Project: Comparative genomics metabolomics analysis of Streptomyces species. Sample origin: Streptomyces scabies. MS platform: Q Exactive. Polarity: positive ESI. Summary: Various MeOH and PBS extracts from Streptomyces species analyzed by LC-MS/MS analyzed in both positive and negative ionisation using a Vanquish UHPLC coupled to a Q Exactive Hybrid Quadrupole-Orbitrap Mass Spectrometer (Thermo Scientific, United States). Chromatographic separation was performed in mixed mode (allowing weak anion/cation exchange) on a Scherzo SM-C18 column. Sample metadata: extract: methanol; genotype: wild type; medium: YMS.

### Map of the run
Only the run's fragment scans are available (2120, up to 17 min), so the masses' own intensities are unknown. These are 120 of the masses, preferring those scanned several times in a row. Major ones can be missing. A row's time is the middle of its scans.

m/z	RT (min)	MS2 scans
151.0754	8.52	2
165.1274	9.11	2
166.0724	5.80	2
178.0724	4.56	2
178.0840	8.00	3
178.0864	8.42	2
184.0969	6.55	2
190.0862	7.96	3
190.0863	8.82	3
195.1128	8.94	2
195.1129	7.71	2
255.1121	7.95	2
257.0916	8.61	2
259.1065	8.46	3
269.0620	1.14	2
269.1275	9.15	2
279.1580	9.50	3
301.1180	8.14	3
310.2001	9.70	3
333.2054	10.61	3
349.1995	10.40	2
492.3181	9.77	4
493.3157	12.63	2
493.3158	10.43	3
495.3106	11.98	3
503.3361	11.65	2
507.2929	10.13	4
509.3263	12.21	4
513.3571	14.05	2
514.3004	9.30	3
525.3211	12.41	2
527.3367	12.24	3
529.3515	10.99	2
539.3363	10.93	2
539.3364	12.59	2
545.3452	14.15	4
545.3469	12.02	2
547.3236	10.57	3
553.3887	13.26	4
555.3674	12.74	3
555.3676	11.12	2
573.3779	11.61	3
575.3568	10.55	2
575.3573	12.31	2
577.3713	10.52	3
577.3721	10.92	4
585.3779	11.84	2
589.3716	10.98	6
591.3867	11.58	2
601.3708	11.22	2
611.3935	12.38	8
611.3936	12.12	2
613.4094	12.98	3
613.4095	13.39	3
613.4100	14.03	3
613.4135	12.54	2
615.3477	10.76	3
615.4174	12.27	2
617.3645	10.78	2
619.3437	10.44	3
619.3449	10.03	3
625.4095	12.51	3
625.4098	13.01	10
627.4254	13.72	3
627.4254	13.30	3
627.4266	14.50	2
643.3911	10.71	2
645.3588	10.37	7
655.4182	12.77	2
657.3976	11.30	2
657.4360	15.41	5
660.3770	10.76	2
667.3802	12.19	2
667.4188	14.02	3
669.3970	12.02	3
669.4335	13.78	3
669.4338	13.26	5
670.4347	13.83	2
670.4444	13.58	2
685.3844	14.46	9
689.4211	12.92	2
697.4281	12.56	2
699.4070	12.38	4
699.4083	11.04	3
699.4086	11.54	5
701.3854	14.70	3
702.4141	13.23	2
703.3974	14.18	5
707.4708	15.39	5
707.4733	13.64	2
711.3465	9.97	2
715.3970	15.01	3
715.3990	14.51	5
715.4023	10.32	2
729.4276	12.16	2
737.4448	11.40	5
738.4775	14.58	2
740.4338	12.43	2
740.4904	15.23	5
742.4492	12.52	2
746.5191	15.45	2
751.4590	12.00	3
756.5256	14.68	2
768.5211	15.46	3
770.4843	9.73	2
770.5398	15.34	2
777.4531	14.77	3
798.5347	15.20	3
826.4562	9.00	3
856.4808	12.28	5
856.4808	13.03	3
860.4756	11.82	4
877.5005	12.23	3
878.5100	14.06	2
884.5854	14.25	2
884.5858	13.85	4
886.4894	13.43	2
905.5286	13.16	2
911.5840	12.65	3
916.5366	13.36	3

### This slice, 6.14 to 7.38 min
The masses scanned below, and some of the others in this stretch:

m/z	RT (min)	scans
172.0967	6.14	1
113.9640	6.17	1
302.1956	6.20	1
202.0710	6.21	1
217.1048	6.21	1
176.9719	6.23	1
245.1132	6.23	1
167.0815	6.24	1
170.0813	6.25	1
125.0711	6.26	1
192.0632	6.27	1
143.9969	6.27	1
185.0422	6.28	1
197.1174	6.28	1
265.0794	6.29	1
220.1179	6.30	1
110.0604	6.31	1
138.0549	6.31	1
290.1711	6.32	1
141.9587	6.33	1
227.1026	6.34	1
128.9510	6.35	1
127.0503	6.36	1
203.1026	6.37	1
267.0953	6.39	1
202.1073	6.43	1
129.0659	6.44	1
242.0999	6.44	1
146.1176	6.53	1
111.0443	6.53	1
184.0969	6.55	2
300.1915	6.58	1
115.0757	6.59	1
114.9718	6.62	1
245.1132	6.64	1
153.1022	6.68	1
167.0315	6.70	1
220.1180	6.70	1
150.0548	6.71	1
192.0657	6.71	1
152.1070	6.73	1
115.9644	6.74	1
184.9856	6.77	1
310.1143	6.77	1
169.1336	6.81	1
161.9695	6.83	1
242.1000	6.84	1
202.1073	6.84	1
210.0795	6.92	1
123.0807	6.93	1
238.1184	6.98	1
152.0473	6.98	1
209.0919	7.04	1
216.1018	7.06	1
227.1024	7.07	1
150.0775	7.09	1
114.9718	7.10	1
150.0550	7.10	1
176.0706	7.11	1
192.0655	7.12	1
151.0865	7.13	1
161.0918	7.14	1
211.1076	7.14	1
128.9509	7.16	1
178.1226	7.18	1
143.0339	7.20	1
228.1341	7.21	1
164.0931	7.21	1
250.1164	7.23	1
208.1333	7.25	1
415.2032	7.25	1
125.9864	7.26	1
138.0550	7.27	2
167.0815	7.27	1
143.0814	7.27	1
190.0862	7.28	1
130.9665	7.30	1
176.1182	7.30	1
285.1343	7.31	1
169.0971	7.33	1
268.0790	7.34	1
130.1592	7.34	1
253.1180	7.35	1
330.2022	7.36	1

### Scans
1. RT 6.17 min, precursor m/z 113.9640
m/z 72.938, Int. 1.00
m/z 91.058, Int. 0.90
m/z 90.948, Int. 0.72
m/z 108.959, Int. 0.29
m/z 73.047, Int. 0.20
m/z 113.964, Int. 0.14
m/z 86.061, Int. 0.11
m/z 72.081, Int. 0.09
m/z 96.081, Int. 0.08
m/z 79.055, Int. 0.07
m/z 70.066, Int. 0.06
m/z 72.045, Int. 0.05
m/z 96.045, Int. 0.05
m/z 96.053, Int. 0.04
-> Reads as iron adduct ion (FeC2H4NO+). Confidence 0.97.

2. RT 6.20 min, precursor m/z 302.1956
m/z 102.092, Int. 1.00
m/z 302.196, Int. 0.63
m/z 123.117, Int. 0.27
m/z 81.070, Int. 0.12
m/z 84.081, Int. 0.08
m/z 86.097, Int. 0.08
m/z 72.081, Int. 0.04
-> [M+H]+ of C15H27NO5; best candidate, uncertain: CC1(C)CC(OC(=O)CCC(=O)O)CC(C)(C)N1CCO. Confidence 0.64.
Annotated peaks: 302.196 C15H28NO5+ (precursor) | 123.117 C9H15+ loss of C6H13NO5 | 102.092 C5H12NO+ | 86.097 C5H12N+ | 84.081 C5H10N+ | 81.070 C6H9+ | 72.081 C4H10N+
Candidates for C15H27NO5 [M+H]+, with the chance of each: CC1(C)CC(OC(=O)CCC(=O)O)CC(C)(C)N1CCO 64% | CC1(C)CC(O)CC(C)(C)N1CCOC(=O)CCC(=O)O 5% | CCON1C(C)(C)CC(OC(=O)CCC(=O)O)CC1(C)C 4% | CC(O)N1C(C)(C)CC(OC(=O)CCC(=O)O)CC1(C)C 3% | not listed 24%

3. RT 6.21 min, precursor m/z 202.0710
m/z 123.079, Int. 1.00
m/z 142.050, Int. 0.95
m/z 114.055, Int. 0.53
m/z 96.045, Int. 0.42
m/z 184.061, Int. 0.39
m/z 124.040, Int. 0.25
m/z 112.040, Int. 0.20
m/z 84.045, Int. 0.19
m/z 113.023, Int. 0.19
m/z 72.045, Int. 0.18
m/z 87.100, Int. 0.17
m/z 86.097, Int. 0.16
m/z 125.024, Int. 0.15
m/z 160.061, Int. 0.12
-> Ion formula C8H12NO5+; adduct and structure open. Confidence 0.99.
Annotated peaks: 184.061 C8H10NO4+ loss of H2O | 160.061 C6H10NO4+ loss of C2H2O | 142.050 C6H8NO3+ loss of C2H4O2 | 125.024 C6H5O3+ loss of C2H7NO2 | 124.040 C6H6NO2+ loss of C2H6O3 | 114.055 C5H8NO2+ loss of C3H4O3 | 113.023 C5H5O3+ loss of C3H7NO2 | 112.040 C5H6NO2+ loss of C3H6O3 | 96.045 C5H6NO+ loss of C3H6O4 | 86.097 C5H12N+ loss of C3O5 | 84.045 C4H6NO+ loss of C4H6O4 | 72.045 C3H6NO+ loss of C5H6O4
Candidates for C8H13NO6 [M+H-H2O]+, with the chance of each: CC(=O)NC1C(=O)OC(CO)C(O)C1O 8% | CC(=O)NC(C=O)C(O)C(=O)C(O)CO (in silico) 3% | not listed 89%

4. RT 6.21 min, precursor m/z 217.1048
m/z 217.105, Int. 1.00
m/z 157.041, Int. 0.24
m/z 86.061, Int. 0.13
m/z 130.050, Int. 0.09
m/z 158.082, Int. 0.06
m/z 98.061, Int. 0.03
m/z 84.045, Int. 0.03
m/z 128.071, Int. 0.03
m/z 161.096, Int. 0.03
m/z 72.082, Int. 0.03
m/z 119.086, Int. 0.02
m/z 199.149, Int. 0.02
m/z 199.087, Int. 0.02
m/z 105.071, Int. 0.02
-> Low-mass fragments fit 119.086 C9H11+, 98.061 C5H8NO+, 86.061 C4H8NO+.

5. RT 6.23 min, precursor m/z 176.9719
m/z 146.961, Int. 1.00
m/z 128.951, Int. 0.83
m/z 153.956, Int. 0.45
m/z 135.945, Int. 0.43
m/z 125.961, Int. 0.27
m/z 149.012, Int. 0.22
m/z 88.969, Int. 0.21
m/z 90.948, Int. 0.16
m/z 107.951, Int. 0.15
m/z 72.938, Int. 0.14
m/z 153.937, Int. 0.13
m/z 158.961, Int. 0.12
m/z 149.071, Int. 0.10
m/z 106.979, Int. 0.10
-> Likely inorganic or metal-containing ion. Confidence 0.80.

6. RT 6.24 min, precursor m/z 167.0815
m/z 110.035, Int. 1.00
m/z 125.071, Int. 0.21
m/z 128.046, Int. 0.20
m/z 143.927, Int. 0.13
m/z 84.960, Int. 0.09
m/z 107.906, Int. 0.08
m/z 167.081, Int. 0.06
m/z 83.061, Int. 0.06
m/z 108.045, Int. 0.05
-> Tentative composition C8H11N2O2+.

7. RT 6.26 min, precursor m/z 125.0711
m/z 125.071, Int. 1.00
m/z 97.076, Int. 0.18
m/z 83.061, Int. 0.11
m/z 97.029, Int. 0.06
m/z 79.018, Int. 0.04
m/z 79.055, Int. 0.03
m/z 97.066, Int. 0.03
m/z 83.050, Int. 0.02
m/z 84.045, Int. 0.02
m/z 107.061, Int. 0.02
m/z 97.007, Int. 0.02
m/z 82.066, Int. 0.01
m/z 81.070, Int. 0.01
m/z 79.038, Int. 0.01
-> Likely formula C6H8N2O ([M+H]+, ion C6H9N2O+). Confidence 0.70.
Annotated peaks: 125.071 C6H9N2O+ (precursor) | 107.061 C6H7N2+ loss of H2O | 97.076 C5H9N2+ loss of CO | 84.045 C4H6NO+ loss of C2H3N | 83.061 C4H7N2+ loss of C2H2O | 83.050 C5H7O+ loss of CH2N2 | 82.066 C5H8N+ loss of HNCO | 79.018 C5H3O+ loss of CH6N2

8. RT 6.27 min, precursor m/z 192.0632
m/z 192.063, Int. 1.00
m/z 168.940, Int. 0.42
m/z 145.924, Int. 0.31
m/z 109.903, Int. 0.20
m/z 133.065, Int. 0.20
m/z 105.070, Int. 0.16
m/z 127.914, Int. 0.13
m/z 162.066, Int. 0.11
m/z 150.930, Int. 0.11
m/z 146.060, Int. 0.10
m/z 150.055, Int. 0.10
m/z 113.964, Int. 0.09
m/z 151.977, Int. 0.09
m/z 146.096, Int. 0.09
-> Ion formula C8H11NNaO3+; adduct and structure open. Another ion of the same compound would help confirm this.

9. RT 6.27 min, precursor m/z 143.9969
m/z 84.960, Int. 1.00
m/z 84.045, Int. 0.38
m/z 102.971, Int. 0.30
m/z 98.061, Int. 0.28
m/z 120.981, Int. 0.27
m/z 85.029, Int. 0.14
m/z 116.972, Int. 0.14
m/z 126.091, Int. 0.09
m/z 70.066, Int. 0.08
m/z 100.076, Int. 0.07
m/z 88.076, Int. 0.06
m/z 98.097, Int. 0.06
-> Likely inorganic or metal-containing ion. A better scan would help confirm this. Confidence 0.78.

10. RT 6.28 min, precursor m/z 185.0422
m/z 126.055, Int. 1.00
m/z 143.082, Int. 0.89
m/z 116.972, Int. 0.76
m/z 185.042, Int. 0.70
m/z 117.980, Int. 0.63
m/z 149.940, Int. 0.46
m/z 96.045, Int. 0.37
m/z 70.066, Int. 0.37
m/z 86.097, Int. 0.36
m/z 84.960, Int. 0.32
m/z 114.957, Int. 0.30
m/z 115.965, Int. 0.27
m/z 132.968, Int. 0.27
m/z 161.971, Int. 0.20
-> Likely inorganic or metal-containing ion. A better scan would help confirm this. Confidence 0.78.

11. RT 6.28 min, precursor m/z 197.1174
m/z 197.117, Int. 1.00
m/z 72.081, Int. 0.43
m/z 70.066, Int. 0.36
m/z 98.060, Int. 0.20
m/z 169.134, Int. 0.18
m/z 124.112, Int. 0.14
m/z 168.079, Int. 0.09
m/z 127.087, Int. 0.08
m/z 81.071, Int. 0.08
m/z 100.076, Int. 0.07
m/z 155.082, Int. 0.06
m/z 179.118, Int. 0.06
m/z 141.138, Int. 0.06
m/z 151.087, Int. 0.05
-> Low-mass fragments fit 155.082 C7H11N2O2+, 151.087 C8H11N2O+, 127.087 C6H11N2O+, 124.112 C8H14N+.

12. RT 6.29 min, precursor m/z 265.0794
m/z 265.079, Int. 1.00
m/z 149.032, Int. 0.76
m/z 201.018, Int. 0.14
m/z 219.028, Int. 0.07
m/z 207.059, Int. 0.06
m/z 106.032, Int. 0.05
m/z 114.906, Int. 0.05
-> Likely Thymidine, Cc1cn(C2CC(O)C(CO)O2)c(=O)[nH]c1=O (C10H14N2O5, [M+Na]+). Confidence 0.73.
Annotated peaks: 265.079 C10H14N2NaO5+ (precursor) | 219.028 C9H8NaO5+ loss of CH6N2 | 149.032 C5H6N2NaO2+ loss of C5H8O3
Candidates for C10H14N2O5 [M+Na]+, with the chance of each: Thymidine, Cc1cn(C2CC(O)C(CO)O2)c(=O)[nH]c1=O 73% | not listed 27%

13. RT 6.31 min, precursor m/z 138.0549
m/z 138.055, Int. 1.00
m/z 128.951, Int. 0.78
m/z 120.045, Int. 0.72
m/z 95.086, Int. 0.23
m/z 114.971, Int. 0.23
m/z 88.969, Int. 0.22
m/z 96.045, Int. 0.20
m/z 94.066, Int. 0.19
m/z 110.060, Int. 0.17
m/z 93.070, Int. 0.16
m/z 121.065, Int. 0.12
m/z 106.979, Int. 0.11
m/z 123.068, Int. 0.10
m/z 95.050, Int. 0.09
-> Ion formula C7H8NO2+; adduct and structure open.

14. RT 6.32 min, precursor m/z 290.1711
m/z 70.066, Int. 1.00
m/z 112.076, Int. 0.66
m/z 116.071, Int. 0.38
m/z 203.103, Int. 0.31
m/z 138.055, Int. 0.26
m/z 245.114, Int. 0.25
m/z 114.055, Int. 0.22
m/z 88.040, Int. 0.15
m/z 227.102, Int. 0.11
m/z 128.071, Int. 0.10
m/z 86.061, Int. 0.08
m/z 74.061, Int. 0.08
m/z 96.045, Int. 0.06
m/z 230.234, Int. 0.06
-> Tentative composition C12H24N3O5+. Confidence 0.71.
Annotated peaks: 245.114 C10H17N2O5+ loss of C2H7N | 227.102 C10H15N2O4+ | 203.103 C8H15N2O4+ loss of C4H9NO | 138.055 C7H8NO2+ | 128.071 C6H10NO2+ loss of C6H14N2O3 | 116.071 C5H10NO2+ loss of C7H14N2O3 | 114.055 C5H8NO2+ loss of C7H16N2O3 | 112.076 C6H10NO+ loss of C6H14N2O4 | 96.045 C5H6NO+ loss of C7H18N2O4 | 88.040 C3H6NO2+ | 86.061 C4H8NO+ | 74.061 C3H8NO+ | 70.066 C4H8N+

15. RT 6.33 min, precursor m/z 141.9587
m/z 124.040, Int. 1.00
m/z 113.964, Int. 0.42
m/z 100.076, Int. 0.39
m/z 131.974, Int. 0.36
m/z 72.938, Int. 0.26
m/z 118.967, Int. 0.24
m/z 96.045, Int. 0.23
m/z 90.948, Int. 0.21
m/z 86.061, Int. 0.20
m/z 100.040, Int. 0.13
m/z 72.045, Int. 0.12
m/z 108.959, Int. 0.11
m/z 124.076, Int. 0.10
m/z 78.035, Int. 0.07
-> Likely inorganic or metal-containing ion. A better scan would help confirm this. Confidence 0.78.

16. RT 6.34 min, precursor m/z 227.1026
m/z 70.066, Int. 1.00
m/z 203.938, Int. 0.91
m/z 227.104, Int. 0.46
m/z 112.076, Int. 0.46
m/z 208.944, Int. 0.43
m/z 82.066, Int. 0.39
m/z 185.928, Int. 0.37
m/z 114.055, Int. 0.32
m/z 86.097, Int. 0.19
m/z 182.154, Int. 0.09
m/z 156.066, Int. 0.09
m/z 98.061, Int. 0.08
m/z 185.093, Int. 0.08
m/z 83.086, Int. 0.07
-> Tentative composition C10H15N2O4+. Confidence 0.77.
Annotated peaks: 227.104 C10H15N2O4+ (precursor) | 185.093 C8H13N2O3+ loss of C2H2O | 156.066 C7H10NO3+ loss of C3H5NO | 114.055 C5H8NO2+ loss of C5H7NO2 | 112.076 C6H10NO+ loss of C4H5NO3 | 98.061 C5H8NO+ loss of C5H7NO3 | 86.097 C5H12N+ loss of C5H3NO4 | 83.086 C6H11+ loss of C4H4N2O4 | 82.066 C5H8N+ loss of C5H7NO4 | 70.066 C4H8N+ loss of C6H7NO4

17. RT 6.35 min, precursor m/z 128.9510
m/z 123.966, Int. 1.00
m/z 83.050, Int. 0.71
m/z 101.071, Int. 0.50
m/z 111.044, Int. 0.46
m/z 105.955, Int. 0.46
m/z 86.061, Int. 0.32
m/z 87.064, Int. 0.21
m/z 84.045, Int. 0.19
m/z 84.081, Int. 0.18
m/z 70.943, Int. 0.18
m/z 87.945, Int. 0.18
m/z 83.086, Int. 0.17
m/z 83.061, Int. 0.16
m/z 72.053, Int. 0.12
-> No annotation.

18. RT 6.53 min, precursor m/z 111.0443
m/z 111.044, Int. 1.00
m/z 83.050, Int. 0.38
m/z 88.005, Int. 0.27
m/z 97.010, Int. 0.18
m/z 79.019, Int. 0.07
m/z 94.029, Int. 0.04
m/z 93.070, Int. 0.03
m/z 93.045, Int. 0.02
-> Ion formula C6H7O2+; adduct and structure open.

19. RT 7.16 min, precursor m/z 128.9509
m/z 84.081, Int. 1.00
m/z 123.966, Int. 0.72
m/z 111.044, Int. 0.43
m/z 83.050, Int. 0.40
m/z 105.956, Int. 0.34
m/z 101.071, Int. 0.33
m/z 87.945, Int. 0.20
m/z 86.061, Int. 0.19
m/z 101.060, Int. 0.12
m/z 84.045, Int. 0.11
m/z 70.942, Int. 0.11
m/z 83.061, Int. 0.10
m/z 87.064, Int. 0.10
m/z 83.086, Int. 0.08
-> Unassigned.

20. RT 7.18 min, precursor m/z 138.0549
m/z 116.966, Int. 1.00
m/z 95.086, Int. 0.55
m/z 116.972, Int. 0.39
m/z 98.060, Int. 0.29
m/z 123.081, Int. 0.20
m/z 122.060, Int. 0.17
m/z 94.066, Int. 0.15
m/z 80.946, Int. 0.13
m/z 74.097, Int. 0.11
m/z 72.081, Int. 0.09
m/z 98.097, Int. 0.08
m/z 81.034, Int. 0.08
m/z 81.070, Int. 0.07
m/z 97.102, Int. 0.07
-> Tentative composition C7H8NO2+. Some main peaks are unassigned, so the spectrum may be mixed.

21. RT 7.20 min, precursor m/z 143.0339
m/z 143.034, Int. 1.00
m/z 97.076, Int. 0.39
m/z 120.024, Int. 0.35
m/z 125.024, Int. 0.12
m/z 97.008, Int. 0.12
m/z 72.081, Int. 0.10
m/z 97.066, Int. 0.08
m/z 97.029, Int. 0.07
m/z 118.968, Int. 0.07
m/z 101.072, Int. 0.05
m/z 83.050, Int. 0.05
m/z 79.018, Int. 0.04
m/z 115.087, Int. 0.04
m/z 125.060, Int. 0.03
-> Likely formula C6H6O4 ([M+H]+, ion C6H7O4+).

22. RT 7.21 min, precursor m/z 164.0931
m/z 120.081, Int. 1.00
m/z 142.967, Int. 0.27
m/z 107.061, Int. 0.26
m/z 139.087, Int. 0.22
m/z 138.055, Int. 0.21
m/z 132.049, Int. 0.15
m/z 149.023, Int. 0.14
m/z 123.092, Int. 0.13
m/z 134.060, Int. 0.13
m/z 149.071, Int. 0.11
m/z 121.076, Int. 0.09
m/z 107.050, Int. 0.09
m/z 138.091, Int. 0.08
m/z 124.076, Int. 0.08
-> Low-mass fragments fit 124.076 C7H10NO+, 123.092 C7H11N2+, 121.076 C7H9N2+, 120.081 C8H10N+, 107.061 C6H7N2+, 107.050 C7H7O+. Commonly read as 120.081 (phenylalanine immonium), though other structures fit.

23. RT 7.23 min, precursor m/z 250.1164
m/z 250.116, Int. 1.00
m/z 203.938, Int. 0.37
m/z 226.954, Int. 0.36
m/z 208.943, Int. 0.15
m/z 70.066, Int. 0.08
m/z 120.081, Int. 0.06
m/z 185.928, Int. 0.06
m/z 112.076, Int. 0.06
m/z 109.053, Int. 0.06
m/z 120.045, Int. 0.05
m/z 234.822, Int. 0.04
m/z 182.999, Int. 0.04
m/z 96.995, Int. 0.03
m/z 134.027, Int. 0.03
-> Ion formula C10H17N3NaO3+; adduct and structure open. Another ion of the same compound would help confirm this.

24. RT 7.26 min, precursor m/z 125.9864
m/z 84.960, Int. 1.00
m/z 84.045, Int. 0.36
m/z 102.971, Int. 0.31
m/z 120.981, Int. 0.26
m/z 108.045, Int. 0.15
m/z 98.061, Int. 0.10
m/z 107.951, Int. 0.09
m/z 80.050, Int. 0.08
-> Reads as calcium adduct ion (CaC3H4NO2+). Confidence 0.65.

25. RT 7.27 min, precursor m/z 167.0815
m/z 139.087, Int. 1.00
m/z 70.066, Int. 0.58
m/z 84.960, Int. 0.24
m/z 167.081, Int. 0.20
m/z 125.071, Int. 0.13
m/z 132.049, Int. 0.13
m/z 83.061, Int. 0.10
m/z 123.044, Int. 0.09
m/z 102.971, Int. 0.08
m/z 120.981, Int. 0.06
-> Likely formula C8H10N2O2 ([M+H]+, ion C8H11N2O2+). Confidence 0.75.
Annotated peaks: 167.081 C8H11N2O2+ (precursor) | 139.087 C7H11N2O+ loss of CO | 125.071 C6H9N2O+ loss of C2H2O | 123.044 C7H7O2+ loss of CH4N2 | 83.061 C4H7N2+ loss of C4H4O2 | 70.066 C4H8N+ loss of C4H3NO2
Candidates for C8H10N2O2 [M+H]+, with the chance of each: C=C1NC(=O)C2CCCN2C1=O 18% | not listed 82%

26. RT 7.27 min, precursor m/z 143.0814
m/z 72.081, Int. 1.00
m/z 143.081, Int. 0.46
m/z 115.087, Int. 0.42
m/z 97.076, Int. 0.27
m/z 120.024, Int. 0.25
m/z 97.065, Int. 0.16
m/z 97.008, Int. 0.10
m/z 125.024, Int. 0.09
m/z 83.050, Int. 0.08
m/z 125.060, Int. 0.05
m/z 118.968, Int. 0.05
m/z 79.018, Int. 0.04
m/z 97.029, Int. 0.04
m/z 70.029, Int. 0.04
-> Likely formula C6H10N2O2 ([M+H]+, ion C6H11N2O2+). Confidence 0.75.
Annotated peaks: 143.081 C6H11N2O2+ (precursor) | 115.087 C5H11N2O+ loss of CO | 97.076 C5H9N2+ loss of CH2O2 | 97.029 C5H5O2+ loss of CH6N2 | 83.050 C5H7O+ loss of CH4N2O | 79.018 C5H3O+ | 72.081 C4H10N+ loss of C2HNO2 | 70.029 C3H4NO+ loss of C3H7NO

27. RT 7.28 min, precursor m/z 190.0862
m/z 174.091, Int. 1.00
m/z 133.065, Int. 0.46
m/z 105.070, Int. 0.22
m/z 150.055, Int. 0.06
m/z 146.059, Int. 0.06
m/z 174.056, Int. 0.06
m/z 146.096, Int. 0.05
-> Ion formula C11H12NO2+; adduct and structure open.

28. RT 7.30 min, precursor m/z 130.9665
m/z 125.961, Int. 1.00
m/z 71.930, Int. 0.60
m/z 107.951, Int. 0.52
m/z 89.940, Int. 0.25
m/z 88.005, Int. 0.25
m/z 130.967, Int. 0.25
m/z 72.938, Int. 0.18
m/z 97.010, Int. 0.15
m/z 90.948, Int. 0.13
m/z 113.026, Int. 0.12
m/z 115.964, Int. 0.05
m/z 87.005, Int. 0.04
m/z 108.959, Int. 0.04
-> Likely inorganic or metal-containing ion. Confidence 0.80.

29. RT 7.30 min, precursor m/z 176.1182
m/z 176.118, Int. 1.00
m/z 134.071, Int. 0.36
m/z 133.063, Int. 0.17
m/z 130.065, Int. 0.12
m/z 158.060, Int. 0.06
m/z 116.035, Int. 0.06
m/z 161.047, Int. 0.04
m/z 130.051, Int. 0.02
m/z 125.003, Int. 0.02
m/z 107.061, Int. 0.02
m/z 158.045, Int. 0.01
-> Likely formula C10H13N3 ([M+H]+, ion C10H14N3+). Confidence 0.75.
Annotated peaks: 176.118 C10H14N3+ (precursor) | 134.071 C7H8N3+ loss of C3H6 | 133.063 C7H7N3+• | 130.065 C9H8N+ loss of CH6N2 | 107.061 C6H7N2+ loss of C4H7N

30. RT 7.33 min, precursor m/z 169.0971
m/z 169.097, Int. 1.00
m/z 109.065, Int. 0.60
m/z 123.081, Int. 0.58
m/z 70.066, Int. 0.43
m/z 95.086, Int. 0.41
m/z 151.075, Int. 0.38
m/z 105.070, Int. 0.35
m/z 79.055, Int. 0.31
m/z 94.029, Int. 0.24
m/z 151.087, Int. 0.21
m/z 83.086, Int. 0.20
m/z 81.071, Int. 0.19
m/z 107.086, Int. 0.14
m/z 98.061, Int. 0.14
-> Likely formula C8H12N2O2 ([M+H]+, ion C8H13N2O2+). Confidence 0.81.
Annotated peaks: 169.097 C8H13N2O2+ (precursor) | 151.087 C8H11N2O+ loss of H2O | 109.065 C7H9O+ loss of CH4N2O | 98.061 C5H8NO+ loss of C3H5NO | 95.086 C7H11+ loss of CH2N2O2 | 94.029 C5H4NO+ loss of C3H9NO | 83.086 C6H11+ loss of C2H2N2O2 | 81.071 C6H9+ loss of C2H4N2O2 | 79.055 C6H7+ loss of C2H6N2O2 | 70.066 C4H8N+ loss of C4H5NO2
Candidates for C8H12N2O2 [M+H]+, with the chance of each: Cyclo(-Ala-Pro), CC1N=C(O)C2CCCN2C1=O 26% | N-prop-2-enoylpyrrolidine-2-carboxamide, C=CC(=O)NC(=O)C1CCCN1 5% | not listed 69%

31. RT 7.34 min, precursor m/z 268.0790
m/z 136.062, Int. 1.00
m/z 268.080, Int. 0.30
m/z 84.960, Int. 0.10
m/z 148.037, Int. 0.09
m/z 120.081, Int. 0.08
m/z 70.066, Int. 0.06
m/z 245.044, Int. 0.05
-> Tentative composition C8H18N3O3S2+. A better scan would help confirm this.

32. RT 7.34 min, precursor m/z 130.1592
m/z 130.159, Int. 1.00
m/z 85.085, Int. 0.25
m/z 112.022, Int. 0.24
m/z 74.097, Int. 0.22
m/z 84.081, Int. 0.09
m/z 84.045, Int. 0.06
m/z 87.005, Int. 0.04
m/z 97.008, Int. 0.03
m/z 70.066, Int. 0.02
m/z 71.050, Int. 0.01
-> Ion formula C8H20N+; adduct and structure open. A better scan would help confirm this.

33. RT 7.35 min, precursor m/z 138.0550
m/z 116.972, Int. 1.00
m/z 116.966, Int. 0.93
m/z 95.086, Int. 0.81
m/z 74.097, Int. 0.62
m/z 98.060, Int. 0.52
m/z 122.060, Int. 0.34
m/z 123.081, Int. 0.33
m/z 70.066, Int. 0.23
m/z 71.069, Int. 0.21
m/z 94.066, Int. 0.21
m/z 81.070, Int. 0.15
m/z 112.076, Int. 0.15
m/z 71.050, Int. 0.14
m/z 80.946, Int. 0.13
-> Tentative composition C7H8NO2+. Some main peaks are unassigned, so the spectrum may be mixed.

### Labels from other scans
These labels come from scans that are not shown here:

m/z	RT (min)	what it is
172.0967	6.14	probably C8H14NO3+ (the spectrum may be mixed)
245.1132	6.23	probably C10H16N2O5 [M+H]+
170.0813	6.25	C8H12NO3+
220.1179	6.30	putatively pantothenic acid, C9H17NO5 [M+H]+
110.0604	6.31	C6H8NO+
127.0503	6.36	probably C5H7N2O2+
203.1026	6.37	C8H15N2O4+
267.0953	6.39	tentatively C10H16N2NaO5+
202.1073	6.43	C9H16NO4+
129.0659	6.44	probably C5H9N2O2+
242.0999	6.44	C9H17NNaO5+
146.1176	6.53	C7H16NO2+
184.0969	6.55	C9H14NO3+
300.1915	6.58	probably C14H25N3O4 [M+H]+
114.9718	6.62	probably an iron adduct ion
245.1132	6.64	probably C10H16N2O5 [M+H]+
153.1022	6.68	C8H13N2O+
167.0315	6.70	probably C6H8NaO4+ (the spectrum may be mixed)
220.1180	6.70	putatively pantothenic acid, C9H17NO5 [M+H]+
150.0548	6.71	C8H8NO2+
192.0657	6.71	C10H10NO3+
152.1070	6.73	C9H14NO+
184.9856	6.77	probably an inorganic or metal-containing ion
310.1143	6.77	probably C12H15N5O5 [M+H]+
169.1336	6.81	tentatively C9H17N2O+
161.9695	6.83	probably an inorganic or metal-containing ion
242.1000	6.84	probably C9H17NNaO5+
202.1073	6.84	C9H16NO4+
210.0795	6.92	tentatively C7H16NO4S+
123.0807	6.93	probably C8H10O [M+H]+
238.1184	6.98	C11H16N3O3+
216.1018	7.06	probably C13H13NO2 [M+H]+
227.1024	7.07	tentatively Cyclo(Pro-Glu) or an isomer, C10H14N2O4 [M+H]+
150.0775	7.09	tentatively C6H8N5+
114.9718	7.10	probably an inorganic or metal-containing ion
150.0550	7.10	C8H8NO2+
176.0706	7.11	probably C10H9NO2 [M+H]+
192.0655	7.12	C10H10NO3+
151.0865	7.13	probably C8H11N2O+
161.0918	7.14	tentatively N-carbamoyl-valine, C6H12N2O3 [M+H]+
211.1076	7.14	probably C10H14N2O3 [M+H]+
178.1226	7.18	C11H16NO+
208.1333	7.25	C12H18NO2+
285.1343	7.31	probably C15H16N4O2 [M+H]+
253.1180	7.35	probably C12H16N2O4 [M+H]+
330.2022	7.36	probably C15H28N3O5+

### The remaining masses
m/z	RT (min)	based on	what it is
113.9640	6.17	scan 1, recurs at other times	probably an iron adduct ion (perhaps background, or a peak's tail)
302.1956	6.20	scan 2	tentatively CC1(C)CC(OC(=O)CCC(=O)O)CC(C)(C)N1CCO, C15H27NO5 [M+H]+, usually a lab contaminant
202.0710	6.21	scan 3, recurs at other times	C8H12NO5+ (perhaps background, or a peak's tail)
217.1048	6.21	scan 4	unknown
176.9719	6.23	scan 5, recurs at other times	probably an inorganic or metal-containing ion (perhaps background, or a peak's tail)
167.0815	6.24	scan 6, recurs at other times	tentatively C8H11N2O2+ (perhaps background, or a peak's tail)
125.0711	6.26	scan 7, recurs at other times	probably C6H8N2O [M+H]+ (perhaps background, or a peak's tail)
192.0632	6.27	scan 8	probably C8H11NNaO3+
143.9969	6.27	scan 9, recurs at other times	probably an inorganic or metal-containing ion (perhaps background, or a peak's tail)
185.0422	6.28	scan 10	probably an inorganic or metal-containing ion
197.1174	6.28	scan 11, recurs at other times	unknown (perhaps background, or a peak's tail)
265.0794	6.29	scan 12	likely Thymidine, C10H14N2O5 [M+Na]+
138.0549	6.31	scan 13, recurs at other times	probably C7H8NO2+ (perhaps background, or a peak's tail)
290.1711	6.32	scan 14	tentatively C12H24N3O5+
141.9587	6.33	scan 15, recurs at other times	probably an inorganic or metal-containing ion (perhaps background, or a peak's tail)
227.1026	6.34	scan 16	tentatively C10H15N2O4+
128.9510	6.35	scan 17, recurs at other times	unknown (perhaps background, or a peak's tail)
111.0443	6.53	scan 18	probably C6H7O2+
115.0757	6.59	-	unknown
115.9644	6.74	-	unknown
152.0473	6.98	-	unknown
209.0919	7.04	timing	probably [M+H-H2O]+ of the molecule that gives 227.1024 (tentatively Cyclo(Pro-Glu) or an isomer)
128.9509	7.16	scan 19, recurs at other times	unknown (perhaps background, or a peak's tail)
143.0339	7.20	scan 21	probably C6H6O4 [M+H]+
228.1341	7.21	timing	probably [M+NH4]+ of the molecule that gives 211.1076 (C10H14N2O3)
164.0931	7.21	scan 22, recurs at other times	unknown (perhaps background, or a peak's tail)
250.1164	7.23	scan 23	probably C10H17N3NaO3+
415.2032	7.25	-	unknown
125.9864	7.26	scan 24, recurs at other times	probably a calcium adduct ion (perhaps background, or a peak's tail)
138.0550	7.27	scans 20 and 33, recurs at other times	tentatively C7H8NO2+ (the spectrum may be mixed) (perhaps background, or a peak's tail)
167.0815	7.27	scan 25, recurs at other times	probably C8H10N2O2 [M+H]+ (perhaps background, or a peak's tail)
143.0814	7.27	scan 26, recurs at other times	probably C6H10N2O2 [M+H]+ (perhaps background, or a peak's tail)
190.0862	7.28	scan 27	probably C11H12NO2+
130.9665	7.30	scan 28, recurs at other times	probably an inorganic or metal-containing ion (perhaps background, or a peak's tail)
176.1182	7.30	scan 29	probably C10H13N3 [M+H]+
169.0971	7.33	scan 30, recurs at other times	probably C8H12N2O2 [M+H]+ (perhaps background, or a peak's tail)
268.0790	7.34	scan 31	tentatively C8H18N3O3S2+
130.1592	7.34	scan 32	probably C8H20N+

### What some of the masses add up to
- At 7.07 min, 2 masses probably come from one molecule, tentatively Cyclo(Pro-Glu) or an isomer (C10H14N2O4): 227.1024 [M+H]+ and 209.0919 [M+H-H2O]+.
- At 7.14 min, 2 masses probably come from one molecule, C10H14N2O3: 211.1076 [M+H]+ and 228.1341 [M+NH4]+.